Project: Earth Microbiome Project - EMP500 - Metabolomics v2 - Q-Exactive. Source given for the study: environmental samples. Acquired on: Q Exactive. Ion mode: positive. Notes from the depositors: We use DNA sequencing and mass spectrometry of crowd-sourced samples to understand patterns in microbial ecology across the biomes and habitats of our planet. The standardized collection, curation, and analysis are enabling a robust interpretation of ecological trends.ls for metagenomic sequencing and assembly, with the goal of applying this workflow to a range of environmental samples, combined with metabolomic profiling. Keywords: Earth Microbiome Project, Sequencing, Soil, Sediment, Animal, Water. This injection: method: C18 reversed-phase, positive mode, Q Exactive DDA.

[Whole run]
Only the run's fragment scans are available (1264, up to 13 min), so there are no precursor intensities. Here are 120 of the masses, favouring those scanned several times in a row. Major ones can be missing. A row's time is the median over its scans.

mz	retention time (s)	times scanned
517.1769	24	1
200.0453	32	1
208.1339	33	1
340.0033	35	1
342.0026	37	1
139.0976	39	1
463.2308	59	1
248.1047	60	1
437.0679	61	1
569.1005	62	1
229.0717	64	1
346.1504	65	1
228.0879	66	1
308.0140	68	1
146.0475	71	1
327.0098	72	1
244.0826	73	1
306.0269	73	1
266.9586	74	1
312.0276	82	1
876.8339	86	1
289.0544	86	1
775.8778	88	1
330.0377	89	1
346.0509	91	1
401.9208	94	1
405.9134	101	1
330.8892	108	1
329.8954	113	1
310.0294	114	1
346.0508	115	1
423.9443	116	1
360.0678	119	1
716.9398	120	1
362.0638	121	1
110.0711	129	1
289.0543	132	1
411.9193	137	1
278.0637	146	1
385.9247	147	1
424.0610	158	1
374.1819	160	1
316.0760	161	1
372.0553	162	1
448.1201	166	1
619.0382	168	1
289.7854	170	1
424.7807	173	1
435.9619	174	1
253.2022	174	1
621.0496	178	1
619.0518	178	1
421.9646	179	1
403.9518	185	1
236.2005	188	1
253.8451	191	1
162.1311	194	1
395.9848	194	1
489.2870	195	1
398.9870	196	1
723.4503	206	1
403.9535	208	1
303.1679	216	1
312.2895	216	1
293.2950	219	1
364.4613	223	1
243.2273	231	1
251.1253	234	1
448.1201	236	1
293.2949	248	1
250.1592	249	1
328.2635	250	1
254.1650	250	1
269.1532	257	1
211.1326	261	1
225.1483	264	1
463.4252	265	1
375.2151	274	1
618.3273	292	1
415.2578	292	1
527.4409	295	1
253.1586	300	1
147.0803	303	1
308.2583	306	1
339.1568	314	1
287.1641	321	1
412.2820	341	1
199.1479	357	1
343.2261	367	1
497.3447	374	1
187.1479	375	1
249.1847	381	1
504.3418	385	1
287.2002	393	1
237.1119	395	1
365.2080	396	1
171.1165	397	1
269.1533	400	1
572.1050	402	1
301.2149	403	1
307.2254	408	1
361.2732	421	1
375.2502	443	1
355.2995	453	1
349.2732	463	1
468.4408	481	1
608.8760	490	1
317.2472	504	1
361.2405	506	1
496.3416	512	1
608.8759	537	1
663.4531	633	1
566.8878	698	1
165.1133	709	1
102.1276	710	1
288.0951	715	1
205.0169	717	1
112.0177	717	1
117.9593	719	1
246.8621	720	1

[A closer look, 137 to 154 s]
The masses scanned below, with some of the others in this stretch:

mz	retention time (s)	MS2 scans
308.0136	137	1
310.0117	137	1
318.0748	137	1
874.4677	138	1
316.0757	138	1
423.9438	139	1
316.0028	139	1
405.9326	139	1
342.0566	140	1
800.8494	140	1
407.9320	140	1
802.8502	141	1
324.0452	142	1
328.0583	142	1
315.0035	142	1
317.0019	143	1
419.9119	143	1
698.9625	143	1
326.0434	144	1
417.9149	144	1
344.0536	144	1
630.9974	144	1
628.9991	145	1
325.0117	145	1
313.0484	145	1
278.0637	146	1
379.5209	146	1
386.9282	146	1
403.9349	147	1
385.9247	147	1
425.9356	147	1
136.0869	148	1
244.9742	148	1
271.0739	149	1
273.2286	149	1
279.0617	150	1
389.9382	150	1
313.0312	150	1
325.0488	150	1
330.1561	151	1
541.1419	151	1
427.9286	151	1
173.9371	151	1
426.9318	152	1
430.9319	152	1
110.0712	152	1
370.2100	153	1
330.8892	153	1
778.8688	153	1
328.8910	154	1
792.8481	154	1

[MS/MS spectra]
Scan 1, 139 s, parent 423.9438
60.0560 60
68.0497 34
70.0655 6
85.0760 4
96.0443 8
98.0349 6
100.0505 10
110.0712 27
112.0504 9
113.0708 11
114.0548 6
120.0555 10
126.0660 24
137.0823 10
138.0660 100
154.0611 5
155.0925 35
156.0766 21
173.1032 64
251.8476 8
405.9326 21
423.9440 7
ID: Mass differences fit H2O to 405.9326. Small ions: 173.1032 C6H13N4O2+, 156.0766 C6H10N3O2+, 155.0925 C6H11N4O+, 138.0660 C6H8N3O+, 137.0823 C6H9N4+, 126.0660 C5H8N3O+, 120.0555 C6H6N3+, 114.0548 C5H8NO2+, 113.0708 C5H9N2O+, 112.0504 C4H6N3O+, 110.0712 C5H8N3+, 100.0505 C3H6N3O+, 98.0349 C3H4N3O+, 96.0443 C5H6NO+, 70.0655 C4H8N+, 68.0497 C4H6N+. Often a marker: 110.0712 (histidine immonium); isomers are possible. Formula: undetermined. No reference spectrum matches.

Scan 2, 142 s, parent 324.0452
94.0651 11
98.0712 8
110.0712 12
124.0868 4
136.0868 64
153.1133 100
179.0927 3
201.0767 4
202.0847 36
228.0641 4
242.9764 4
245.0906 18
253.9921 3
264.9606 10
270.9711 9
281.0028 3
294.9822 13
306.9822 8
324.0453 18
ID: Ion formula probably C12H15BrN5O+. This ion alone may not settle the call.
Fragment ions: 94.0651: C6H8N+; 98.0712: C4H8N3+; 110.0712: C5H8N3+; 136.0868: C7H10N3+; 153.1133: C7H13N4+; 201.0767: C10H9N4O+; 202.0847: C10H10N4O+•; 324.0453: C12H15BrN5O+ precursor

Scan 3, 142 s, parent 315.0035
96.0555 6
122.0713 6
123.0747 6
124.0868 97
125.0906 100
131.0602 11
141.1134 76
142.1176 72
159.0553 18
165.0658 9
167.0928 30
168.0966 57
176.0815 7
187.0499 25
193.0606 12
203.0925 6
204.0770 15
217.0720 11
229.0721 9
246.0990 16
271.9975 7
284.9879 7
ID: Small ions: 96.0555 C4H6N3+. Formula: undetermined. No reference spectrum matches.

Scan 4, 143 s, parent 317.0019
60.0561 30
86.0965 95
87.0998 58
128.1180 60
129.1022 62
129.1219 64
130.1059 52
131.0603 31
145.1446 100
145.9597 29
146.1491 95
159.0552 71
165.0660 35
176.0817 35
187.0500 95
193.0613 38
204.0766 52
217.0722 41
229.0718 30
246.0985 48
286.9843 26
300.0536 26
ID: Small ions: 86.0965 C5H12N+. Often a marker: 86.0965 (leucine or isoleucine immonium); isomers are possible. Formula: undetermined. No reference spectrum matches.

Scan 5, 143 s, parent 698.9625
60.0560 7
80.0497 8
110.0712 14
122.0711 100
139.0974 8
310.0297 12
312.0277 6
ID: Small ions: 139.0974 C6H11N4+, 122.0711 C6H8N3+, 110.0712 C5H8N3+, 80.0497 C5H6N+. Formula: undetermined. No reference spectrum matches.

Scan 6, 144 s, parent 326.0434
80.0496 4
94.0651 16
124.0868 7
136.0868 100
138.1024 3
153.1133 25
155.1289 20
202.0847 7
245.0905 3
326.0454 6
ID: Small ions: 136.0868 C7H10N3+, 124.0868 C6H10N3+, 94.0651 C6H8N+. Candidate ion formulas, none certain: C12H12N3O6S+ 0.11. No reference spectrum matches.

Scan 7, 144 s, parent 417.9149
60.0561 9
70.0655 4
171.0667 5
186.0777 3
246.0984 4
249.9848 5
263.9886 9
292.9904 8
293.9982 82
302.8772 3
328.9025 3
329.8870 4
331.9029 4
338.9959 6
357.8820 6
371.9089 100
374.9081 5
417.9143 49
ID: Mass differences fit CH2O2 to 371.9089. Small ions: 171.0667 C9H7N4+. Formula: undetermined. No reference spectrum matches.

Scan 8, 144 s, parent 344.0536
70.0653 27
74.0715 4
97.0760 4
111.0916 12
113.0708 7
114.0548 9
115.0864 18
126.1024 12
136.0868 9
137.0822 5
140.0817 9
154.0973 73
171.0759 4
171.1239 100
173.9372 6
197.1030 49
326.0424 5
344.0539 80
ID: Small ions: 154.0973 C7H12N3O+, 140.0817 C6H10N3O+, 137.0822 C6H9N4+, 136.0868 C7H10N3+, 126.1024 C6H12N3+, 115.0864 C5H11N2O+, 114.0548 C5H8NO2+, 113.0708 C5H9N2O+, 111.0916 C6H11N2+, 70.0653 C4H8N+. Often a marker: 70.0653 (proline immonium); isomers are possible. Formula: undetermined. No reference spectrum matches.

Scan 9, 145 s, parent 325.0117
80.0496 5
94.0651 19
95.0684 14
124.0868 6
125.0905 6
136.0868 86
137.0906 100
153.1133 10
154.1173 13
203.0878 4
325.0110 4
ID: Small ions: 124.0868 C6H10N3+, 94.0651 C6H8N+. Formula: undetermined. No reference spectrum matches.

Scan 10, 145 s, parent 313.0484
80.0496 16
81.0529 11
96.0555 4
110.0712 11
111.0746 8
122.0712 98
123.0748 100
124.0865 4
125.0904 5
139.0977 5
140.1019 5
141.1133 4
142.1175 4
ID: Small ions: 110.0712 C5H8N3+, 80.0496 C5H6N+. Formula: undetermined. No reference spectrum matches.

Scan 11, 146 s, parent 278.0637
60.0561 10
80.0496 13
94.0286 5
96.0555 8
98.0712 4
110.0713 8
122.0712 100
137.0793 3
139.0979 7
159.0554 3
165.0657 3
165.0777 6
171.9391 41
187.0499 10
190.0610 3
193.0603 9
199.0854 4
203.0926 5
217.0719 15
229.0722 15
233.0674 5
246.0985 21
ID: Small ions: 139.0979 C6H11N4+, 122.0712 C6H8N3+, 110.0713 C5H8N3+, 96.0555 C4H6N3+, 80.0496 C5H6N+. Formula: undetermined. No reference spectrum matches.

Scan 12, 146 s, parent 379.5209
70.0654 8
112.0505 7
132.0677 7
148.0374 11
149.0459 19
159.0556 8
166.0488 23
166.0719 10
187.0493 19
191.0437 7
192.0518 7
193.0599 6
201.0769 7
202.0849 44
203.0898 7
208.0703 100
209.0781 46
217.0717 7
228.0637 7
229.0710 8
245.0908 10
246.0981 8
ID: Small ions: 166.0719 C6H8N5O+, 149.0459 C6H5N4O+, 112.0505 C4H6N3O+, 70.0654 C4H8N+. Formula: undetermined. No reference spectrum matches.

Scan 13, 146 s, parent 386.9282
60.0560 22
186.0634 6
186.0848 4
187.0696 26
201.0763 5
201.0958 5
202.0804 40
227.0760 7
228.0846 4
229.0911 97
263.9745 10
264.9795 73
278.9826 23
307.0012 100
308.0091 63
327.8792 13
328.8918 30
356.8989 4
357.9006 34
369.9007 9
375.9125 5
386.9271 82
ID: Ion formula C11H10Br2N5O+; adduct and structure open. The selected precursor is its M+1 isotope peak.

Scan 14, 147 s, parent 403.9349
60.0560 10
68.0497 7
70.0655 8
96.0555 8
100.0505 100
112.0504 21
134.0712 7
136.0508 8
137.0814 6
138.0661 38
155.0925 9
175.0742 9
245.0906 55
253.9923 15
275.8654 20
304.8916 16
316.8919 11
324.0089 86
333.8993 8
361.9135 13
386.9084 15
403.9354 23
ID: C11H12Br2N5O2+; most likely C11H11Br2N5O2 as [M+H]+. No structure assigned.
Candidates for C11H11Br2N5O2 [M+H]+, with the chance of each: NC1=NC(CC2CNC(=O)c3cc(Br)c(Br)n32)C(=O)N1 (18%); Nc1nc(O)c(C2CCNC(=O)c3[nH]c(Br)c(Br)c32)[nH]1 (11%); NC1=NC(C=CCNC(=O)c2cc(Br)c(Br)[nH]2)C(=O)N1 (3%); something else (68%)
Fragment ions: 68.0497: C4H6N+; 70.0655: C4H8N+; 96.0555: C4H6N3+; 100.0505: C3H6N3O+; 112.0504: C4H6N3O+; 134.0712: C7H8N3+; 136.0508: C6H6N3O+; 137.0814: C6H9N4+; 138.0661: C6H8N3O+; 155.0925: C6H11N4O+; 253.9923: C9H9BrN3O+; 275.8654: C7H4Br2NO+; 304.8916: C8H7Br2N2O+ (loss of C3H5N3O); 316.8919: C9H7Br2N2O+ (loss of C2H5N3O); 324.0089: C11H11BrN5O2+ (loss of HBr); 361.9135: C10H10Br2N3O2+ (loss of CH2N2); 386.9084: C11H9Br2N4O2+ (loss of NH3); 403.9354: C11H12Br2N5O2+ precursor

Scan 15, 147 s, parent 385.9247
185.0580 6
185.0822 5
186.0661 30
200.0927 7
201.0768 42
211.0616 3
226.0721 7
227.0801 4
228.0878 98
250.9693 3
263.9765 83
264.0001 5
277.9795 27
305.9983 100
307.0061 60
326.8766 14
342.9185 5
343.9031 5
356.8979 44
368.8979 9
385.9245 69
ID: C11H10Br2N5O+; most likely C11H9Br2N5O as [M+H]+. No structure assigned. Class: Pyrroloazepines.
Candidates for C11H9Br2N5O [M+H]+, with the chance of each: Stevensine, Nc1nc(C2=CCNC(=O)c3[nH]c(Br)c(Br)c32)c[nH]1 (17%); N=c1[nH]cc(C2=CCNC(=O)c3[nH]cc(Br)c32)n1Br (7%); something else (76%)
Fragment ions: 185.0822: C10H9N4+; 186.0661: C10H8N3O+; 200.0927: C10H10N5+; 201.0768: C10H9N4O+; 263.9765: C10H7BrN3O+; 277.9795: C10H7BrN4O+•; 305.9983: C11H9BrN5O+ (loss of HBr); 307.0061: C11H10BrN5O+•; 326.8766: C10H5Br2N2O+ (loss of CH5N3); 342.9185: C10H9Br2N4+ (loss of HNCO); 343.9031: C10H8Br2N3O+ (loss of CH2N2); 356.8979: C10H7Br2N4O+ (loss of CH3N); 368.8979: C11H7Br2N4O+ (loss of NH3); 385.9245: C11H10Br2N5O+ precursor

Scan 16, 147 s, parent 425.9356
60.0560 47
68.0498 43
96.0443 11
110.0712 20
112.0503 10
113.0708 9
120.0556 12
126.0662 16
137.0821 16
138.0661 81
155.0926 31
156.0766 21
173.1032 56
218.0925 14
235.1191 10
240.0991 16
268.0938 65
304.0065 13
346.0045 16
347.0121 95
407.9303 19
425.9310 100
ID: Small ions: 173.1032 C6H13N4O2+, 156.0766 C6H10N3O2+, 155.0926 C6H11N4O+, 138.0661 C6H8N3O+, 137.0821 C6H9N4+, 126.0662 C5H8N3O+, 120.0556 C6H6N3+, 113.0708 C5H9N2O+, 112.0503 C4H6N3O+, 110.0712 C5H8N3+, 96.0443 C5H6NO+, 68.0498 C4H6N+. Often a marker: 110.0712 (histidine immonium); isomers are possible. Formula: undetermined. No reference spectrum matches.

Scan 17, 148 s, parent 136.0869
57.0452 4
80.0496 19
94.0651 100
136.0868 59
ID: Ion formula C7H10N3+; adduct and structure open.
Fragment ions: 80.0496: C5H6N+ (loss of C2H4N2); 94.0651: C6H8N+ (loss of CH2N2); 136.0868: C7H10N3+ precursor

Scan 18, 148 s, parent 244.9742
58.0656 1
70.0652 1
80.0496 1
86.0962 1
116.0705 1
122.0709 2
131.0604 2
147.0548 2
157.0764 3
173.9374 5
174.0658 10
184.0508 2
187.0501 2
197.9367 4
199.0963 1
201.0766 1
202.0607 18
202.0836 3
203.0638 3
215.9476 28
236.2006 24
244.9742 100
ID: Formula: undetermined. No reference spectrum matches.

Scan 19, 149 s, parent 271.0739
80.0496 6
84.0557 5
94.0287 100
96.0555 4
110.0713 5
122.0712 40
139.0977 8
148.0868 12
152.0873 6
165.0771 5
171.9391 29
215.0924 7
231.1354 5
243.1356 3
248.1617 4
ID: Candidate ion formulas, none certain: C14H12ClN4+ 0.63. The first would be C14H11ClN4 as [M+H]+. If C14H12ClN4+: assigned ions: 148.0868 C8H10N3+, 122.0712 C6H8N3+, 110.0713 C5H8N3+, 84.0557 C3H6N3+, 80.0496 C5H6N+. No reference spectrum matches.

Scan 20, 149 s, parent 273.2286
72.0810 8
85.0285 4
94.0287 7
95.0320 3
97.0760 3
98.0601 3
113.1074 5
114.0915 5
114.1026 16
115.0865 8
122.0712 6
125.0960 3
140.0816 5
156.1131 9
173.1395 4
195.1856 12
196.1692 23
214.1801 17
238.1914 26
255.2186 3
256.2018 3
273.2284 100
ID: C13H29N4O2+; most likely C13H28N4O2 as [M+H]+. No structure assigned. Class: Fatty Acyls.
Candidates for C13H28N4O2 [M+H]+, with the chance of each: CCCCCC(O)CC(=O)NCCCCNC(=N)N (in silico) (18%); something else (82%)
Fragment ions: 72.0810: C4H10N+; 85.0285: C4H5O2+; 94.0287: C5H4NO+; 97.0760: C5H9N2+; 98.0601: C5H8NO+; 113.1074: C6H13N2+; 114.0915: C6H12NO+; 114.1026: C5H12N3+; 115.0865: C5H11N2O+; 122.0712: C6H8N3+; 125.0960: C8H13O+; 140.0816: C6H10N3O+; 156.1131: C7H14N3O+; 173.1395: C7H17N4O+; 195.1856: C12H23N2+ (loss of CH6N2O2); 196.1692: C12H22NO+ (loss of CH7N3O); 214.1801: C12H24NO2+ (loss of CH5N3); 238.1914: C13H24N3O+ (loss of H2O + NH3); 255.2186: C13H27N4O+ (loss of H2O); 256.2018: C13H26N3O2+ (loss of NH3); 273.2284: C13H29N4O2+ precursor

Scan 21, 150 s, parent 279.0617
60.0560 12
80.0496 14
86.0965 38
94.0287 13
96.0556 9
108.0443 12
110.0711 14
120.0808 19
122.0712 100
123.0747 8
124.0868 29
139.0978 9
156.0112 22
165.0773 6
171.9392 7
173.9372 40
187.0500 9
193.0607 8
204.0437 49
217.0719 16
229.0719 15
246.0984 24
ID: Small ions: 120.0808 C8H10N+, 108.0443 C6H6NO+, 96.0556 C4H6N3+, 94.0287 C5H4NO+, 80.0496 C5H6N+. Often a marker: 120.0808 (phenylalanine immonium); isomers are possible. Formula: undetermined. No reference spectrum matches.

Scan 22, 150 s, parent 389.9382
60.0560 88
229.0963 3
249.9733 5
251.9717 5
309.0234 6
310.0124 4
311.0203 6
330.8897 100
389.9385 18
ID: Candidate ion formulas, none certain: C11H9BrN3O6S+ 0.10. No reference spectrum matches.

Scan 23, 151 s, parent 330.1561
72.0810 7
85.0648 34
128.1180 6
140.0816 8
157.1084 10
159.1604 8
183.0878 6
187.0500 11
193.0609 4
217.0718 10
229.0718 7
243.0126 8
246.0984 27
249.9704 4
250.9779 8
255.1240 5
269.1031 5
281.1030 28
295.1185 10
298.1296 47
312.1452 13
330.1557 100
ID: C16H20N5O3+; most likely C16H19N5O3 as [M+H]+. No structure assigned.
Fragment ions: 72.0810: C4H10N+; 85.0648: C5H9O+; 128.1180: C6H14N3+; 140.0816: C6H10N3O+; 157.1084: C6H13N4O+; 183.0878: C7H11N4O2+; 187.0500: C10H7N2O2+; 193.0609: C9H9N2O3+; 217.0718: C10H9N4O2+; 229.0718: C11H9N4O2+; 246.0984: C11H12N5O2+ (loss of C5H8O); 255.1240: C14H15N4O+ (loss of C2H5NO2); 269.1031: C14H13N4O2+ (loss of C2H7NO); 281.1030: C15H13N4O2+; 295.1185: C16H15N4O2+ (loss of H2O + NH3); 298.1296: C15H16N5O2+ (loss of CH4O); 312.1452: C16H18N5O2+ (loss of H2O); 330.1557: C16H20N5O3+ precursor

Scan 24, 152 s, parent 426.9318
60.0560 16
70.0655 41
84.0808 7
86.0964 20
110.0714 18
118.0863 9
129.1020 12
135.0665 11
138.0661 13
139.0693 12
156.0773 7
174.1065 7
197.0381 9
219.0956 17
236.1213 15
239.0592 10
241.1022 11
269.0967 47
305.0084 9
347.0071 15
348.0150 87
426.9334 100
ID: Small ions: 138.0661 C6H8N3O+, 135.0665 C6H7N4+, 129.1020 C6H13N2O+, 118.0863 C5H12NO2+, 110.0714 C5H8N3+, 86.0964 C5H12N+, 84.0808 C5H10N+, 70.0655 C4H8N+. Often a marker: 110.0714 (histidine immonium), 86.0964 (leucine or isoleucine immonium), 70.0655 (proline immonium); isomers are possible. Formula: undetermined. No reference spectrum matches.

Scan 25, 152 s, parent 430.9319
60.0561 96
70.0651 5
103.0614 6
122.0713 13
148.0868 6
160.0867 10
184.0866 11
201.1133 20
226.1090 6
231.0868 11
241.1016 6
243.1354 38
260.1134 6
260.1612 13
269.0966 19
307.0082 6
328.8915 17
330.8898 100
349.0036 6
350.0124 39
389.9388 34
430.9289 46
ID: Small ions: 160.0867 C9H10N3+, 148.0868 C8H10N3+, 122.0713 C6H8N3+, 70.0651 C4H8N+. Formula: undetermined. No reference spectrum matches.

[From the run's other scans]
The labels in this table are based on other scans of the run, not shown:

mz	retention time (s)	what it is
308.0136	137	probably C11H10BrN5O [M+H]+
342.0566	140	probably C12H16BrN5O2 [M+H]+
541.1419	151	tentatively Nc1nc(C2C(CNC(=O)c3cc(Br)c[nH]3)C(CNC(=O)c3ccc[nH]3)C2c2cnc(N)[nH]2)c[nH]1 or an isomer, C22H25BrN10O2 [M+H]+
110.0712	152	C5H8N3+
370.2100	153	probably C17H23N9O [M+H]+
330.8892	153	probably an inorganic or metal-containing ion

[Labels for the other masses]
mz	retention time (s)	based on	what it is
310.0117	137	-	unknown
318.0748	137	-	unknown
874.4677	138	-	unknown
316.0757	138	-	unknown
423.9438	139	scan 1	unknown
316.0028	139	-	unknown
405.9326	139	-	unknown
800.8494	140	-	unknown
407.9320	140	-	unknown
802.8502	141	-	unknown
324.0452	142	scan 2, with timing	probably [M+H-H2O]+ of the molecule that gives 342.0566 (C12H16BrN5O2)
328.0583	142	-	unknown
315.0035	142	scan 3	unknown
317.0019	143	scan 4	unknown
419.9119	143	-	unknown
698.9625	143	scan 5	unknown
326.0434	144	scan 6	unknown
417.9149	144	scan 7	unknown
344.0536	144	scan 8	unknown
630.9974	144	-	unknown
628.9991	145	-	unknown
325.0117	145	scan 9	unknown
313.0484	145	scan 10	unknown
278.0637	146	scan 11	unknown
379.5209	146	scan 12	unknown
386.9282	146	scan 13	perhaps an isotope peak of C11H10Br2N5O+
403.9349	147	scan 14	probably C11H11Br2N5O2 [M+H]+
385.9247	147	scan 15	probably C11H9Br2N5O [M+H]+
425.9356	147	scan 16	unknown
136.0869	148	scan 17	C7H10N3+
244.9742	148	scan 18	unknown
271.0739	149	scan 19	unknown
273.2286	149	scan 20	probably C13H28N4O2 [M+H]+
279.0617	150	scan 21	unknown
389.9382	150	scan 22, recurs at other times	unknown (perhaps background, or a peak's tail)
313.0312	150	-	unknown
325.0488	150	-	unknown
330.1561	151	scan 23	probably C16H19N5O3 [M+H]+
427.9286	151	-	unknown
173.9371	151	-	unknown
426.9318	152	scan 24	unknown
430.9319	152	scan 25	unknown
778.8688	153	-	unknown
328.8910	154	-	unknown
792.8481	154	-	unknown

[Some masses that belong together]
- At 140 s, 2 masses probably come from one molecule, C12H16BrN5O2: 342.0566 [M+H]+ and 324.0452 [M+H-H2O]+.